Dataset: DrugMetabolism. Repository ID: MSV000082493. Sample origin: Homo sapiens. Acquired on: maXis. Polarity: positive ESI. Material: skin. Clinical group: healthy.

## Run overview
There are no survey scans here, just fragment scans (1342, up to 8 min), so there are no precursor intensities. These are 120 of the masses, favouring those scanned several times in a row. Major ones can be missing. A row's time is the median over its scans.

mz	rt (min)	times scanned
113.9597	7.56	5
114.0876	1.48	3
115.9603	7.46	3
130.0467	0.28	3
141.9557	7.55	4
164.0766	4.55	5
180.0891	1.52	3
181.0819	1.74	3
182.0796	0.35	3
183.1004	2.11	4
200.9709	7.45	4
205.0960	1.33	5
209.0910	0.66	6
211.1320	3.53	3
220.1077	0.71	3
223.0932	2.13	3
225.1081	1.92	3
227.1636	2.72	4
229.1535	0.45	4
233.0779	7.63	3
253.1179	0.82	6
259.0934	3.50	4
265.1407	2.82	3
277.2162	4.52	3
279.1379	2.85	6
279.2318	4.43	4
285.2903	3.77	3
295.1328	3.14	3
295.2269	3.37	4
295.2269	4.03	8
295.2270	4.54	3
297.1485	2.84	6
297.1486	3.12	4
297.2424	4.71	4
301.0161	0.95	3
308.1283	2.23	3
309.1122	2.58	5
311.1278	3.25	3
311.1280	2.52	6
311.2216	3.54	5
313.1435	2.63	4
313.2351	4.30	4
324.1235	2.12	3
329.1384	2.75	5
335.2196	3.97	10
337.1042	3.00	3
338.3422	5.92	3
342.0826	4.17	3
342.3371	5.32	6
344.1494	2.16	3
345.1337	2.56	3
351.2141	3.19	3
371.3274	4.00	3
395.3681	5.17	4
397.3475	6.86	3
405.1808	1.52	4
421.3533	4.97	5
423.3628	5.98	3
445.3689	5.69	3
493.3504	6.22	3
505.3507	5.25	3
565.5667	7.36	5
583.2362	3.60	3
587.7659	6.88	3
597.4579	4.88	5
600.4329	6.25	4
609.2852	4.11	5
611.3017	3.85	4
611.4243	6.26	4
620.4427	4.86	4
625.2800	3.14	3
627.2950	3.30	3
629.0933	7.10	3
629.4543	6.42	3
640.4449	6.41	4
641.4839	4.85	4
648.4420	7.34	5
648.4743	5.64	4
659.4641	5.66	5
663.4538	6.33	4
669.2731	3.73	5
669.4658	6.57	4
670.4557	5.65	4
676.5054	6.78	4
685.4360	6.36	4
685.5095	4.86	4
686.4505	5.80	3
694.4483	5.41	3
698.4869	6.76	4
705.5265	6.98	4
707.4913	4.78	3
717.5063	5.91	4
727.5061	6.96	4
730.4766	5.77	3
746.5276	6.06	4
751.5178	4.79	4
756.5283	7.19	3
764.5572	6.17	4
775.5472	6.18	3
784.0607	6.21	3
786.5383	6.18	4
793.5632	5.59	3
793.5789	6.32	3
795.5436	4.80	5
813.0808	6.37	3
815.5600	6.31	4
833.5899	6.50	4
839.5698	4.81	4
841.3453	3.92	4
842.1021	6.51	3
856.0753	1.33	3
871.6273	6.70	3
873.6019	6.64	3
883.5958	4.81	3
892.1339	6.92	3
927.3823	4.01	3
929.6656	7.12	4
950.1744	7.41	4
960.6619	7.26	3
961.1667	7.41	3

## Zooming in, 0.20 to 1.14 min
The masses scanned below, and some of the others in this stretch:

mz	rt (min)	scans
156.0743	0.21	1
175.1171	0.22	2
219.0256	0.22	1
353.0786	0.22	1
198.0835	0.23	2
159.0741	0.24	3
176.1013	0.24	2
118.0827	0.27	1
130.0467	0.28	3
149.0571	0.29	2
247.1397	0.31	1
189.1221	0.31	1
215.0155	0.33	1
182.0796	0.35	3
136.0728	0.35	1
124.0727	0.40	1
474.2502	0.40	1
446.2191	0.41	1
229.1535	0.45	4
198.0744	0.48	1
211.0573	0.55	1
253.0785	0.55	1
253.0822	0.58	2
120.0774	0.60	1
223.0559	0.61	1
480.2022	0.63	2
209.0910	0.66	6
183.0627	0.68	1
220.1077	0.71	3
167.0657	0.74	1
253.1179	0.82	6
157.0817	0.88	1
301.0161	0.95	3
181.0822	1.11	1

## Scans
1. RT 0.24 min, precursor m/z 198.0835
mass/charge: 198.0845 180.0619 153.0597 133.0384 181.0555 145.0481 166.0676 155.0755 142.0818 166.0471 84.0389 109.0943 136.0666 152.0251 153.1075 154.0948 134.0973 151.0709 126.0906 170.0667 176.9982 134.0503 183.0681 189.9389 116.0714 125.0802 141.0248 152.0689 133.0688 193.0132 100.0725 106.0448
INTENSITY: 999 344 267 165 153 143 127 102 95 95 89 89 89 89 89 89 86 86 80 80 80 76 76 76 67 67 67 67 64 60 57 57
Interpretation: The ion is C6H13N3NaO3+. This scan alone may not settle the call.

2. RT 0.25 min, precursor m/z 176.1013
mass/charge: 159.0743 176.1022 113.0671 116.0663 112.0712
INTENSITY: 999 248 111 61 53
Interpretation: Tentatively Citrulline, NC(=O)NCCCC(N)C(=O)O (C6H13N3O3, [M+H]+). Likely class: Carboxylic acids and derivatives. This scan alone may not settle the call.
Structure candidates for C6H13N3O3 [M+H]+, most likely first:
- 0.70 Citrulline, NC(=O)NCCCC(N)C(=O)O
- 0.30 none of these
Annotated peaks:
- 159.0743 C6H11N2O3+ (loss of NH3)
- 176.1022 C6H14N3O3+ precursor

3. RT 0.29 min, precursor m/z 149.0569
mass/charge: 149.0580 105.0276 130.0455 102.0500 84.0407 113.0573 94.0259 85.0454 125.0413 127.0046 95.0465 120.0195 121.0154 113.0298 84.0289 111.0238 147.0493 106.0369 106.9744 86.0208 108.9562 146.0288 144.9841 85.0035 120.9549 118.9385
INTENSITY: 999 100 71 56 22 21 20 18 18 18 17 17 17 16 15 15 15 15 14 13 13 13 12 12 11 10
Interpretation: Tentative composition C7H10NaO2+. This scan alone may not settle the call.

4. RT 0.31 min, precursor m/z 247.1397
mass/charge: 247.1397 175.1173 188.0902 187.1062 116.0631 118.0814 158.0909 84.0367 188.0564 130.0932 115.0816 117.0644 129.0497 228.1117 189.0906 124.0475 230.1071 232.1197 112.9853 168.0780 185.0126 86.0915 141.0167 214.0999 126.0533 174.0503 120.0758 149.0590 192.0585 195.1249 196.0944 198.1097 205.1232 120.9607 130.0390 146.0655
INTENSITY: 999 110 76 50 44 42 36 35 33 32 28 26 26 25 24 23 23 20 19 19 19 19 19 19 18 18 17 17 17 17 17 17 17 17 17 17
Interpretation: The ion is C9H19N4O4+. This scan alone may not settle the call.

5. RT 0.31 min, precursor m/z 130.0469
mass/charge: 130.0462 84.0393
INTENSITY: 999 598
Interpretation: The ion is C3H9NNaO3+. This scan alone may not settle the call.

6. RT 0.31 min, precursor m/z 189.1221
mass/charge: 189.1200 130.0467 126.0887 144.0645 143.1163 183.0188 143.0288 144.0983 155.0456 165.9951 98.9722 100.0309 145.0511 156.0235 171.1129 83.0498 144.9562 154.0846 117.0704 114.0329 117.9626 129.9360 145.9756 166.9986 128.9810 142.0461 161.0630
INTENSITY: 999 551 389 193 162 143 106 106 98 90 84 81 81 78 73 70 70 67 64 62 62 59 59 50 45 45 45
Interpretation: Losses from the precursor: H2O + NH3 to 154.0846, C2H7N to 144.0645, CH2O2 to 143.1163.

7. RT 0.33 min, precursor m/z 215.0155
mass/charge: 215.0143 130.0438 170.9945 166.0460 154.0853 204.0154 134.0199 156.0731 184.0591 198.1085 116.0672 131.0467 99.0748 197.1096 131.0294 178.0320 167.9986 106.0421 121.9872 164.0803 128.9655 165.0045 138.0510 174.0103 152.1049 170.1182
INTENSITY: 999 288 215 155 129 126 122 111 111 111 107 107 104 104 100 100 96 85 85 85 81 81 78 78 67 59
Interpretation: Tentative composition C6H8NaO7+. This ion alone may not settle the call.

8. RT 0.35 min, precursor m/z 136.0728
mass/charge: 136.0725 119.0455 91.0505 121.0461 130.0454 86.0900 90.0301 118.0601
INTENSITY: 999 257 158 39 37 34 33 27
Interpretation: Ion C6H11NNaO+, likely [M+Na]+ of C6H11NO; structure open. This scan alone may not settle the call.
Structure candidates for C6H11NO [M+Na]+, most likely first:
- 0.29 N-isopropylacrylamide, C=CC(=O)NC(C)C
- 0.71 none of these
Annotated peaks:
- 90.0301 C4H5NNa+ (loss of C2H6O)
- 119.0455 C6H8NaO+ (loss of NH3)
- 136.0725 C6H11NNaO+ precursor

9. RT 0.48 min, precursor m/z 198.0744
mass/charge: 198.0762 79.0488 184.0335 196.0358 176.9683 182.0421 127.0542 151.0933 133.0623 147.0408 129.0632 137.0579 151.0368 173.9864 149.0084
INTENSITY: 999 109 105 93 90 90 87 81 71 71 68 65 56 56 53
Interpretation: The ion is C9H12NO4+. This scan alone may not settle the call.

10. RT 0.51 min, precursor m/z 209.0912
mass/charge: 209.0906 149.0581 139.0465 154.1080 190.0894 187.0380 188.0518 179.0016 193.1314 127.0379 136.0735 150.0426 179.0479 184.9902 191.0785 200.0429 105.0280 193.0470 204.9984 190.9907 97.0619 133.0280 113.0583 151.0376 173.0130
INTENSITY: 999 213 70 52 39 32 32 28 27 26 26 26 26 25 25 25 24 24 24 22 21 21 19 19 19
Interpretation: Tentative composition C10H13N2O3+. This scan alone may not settle the call.

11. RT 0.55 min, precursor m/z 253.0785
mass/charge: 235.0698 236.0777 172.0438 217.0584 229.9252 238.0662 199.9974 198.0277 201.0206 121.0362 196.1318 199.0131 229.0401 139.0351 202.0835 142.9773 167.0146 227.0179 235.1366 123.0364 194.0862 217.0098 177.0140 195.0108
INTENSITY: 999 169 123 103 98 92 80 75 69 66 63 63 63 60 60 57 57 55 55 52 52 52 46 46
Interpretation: Losses from the precursor: 2 H2O to 217.0584. Candidate ion formulas, none certain: C9H14N2NaO5+ 0.26.

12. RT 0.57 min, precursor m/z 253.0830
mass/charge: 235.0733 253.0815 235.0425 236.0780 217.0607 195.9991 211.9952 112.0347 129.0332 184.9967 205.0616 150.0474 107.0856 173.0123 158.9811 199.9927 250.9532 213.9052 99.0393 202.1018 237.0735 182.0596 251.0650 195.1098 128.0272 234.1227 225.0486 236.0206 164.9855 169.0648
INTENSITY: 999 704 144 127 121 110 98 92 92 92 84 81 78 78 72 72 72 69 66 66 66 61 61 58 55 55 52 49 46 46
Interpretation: Losses from the precursor: H2O to 235.0733, 2 H2O to 217.0607. Candidate ion formulas, none certain: C9H18O6P+ 0.58. Top candidate: [M+H]+ of C9H17O6P. Under C9H18O6P+: assigned ions: 235.0733 C9H16O5P+, 217.0607 C9H14O4P+, 205.0616 C8H14O4P+, 129.0332 C9H5O+, 107.0856 C8H11+.

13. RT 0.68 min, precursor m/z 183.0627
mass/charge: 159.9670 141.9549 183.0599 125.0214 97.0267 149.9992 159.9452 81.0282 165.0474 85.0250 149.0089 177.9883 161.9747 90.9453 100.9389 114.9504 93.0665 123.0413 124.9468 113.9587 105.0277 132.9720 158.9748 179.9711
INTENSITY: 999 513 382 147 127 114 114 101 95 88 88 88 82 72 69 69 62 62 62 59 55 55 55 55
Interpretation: Reads as inorganic or metal-containing ion. This scan alone may not settle the call.

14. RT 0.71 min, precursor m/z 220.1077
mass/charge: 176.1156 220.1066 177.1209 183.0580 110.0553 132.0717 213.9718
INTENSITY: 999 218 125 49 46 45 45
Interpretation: Tentative composition C11H14N3O2+. This spectrum alone may not be enough to confirm it.
Annotated peaks:
- 176.1156 C10H14N3+ (loss of CO2)
- 220.1066 C11H14N3O2+ precursor

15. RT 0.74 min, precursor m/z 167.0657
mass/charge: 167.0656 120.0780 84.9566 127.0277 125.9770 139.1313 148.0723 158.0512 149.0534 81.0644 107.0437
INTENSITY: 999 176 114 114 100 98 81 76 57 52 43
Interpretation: Tentative composition C4H11N2O5+. This ion alone may not settle the call.

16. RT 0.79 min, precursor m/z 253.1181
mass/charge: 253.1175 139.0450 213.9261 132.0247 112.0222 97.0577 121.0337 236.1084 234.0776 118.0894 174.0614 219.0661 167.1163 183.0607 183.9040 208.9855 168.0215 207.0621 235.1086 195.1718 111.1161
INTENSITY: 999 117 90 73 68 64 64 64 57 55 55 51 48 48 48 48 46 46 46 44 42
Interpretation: Tentative composition C12H17N2O4+. This scan alone may not settle the call.

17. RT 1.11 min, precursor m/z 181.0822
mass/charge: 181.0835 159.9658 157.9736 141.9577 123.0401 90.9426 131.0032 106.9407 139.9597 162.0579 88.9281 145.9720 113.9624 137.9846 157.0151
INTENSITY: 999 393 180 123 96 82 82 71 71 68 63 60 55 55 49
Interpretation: Tentative composition C8H14NaO3+. This ion alone may not settle the call.

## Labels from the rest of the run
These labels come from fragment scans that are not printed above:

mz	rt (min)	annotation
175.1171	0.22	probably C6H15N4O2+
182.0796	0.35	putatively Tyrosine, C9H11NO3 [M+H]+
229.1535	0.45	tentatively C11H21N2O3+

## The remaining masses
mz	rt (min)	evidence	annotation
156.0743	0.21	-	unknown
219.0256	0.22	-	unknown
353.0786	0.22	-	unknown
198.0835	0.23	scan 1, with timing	probably [M+Na]+ of the molecule that gives 176.1013 (tentatively Citrulline)
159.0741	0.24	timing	probably [M+H-NH3]+ of the molecule that gives 176.1013 (tentatively Citrulline)
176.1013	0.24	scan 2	tentatively Citrulline, C6H13N3O3 [M+H]+
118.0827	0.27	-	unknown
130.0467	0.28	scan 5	probably C3H9NNaO3+
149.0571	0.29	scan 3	tentatively C7H10NaO2+
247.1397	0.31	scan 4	probably C9H19N4O4+
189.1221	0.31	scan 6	unknown
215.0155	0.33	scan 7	tentatively C6H8NaO7+
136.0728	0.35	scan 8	probably C6H11NO [M+Na]+
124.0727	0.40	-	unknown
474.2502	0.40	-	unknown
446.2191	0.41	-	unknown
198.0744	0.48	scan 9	probably C9H12NO4+
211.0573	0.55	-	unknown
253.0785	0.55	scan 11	unknown
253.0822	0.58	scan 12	unknown
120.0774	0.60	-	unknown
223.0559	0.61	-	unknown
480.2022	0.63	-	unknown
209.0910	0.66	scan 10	tentatively C10H13N2O3+
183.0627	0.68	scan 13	probably an inorganic or metal-containing ion
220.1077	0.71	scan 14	tentatively C11H14N3O2+
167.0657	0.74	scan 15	tentatively C4H11N2O5+
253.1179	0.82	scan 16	tentatively C12H17N2O4+
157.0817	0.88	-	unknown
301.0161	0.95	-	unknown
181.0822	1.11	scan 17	tentatively C8H14NaO3+

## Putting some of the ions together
- At 0.24 min, 3 masses probably come from one molecule, tentatively Citrulline (C6H13N3O3): 176.1013 [M+H]+, 198.0835 [M+Na]+ and 159.0741 [M+H-NH3]+.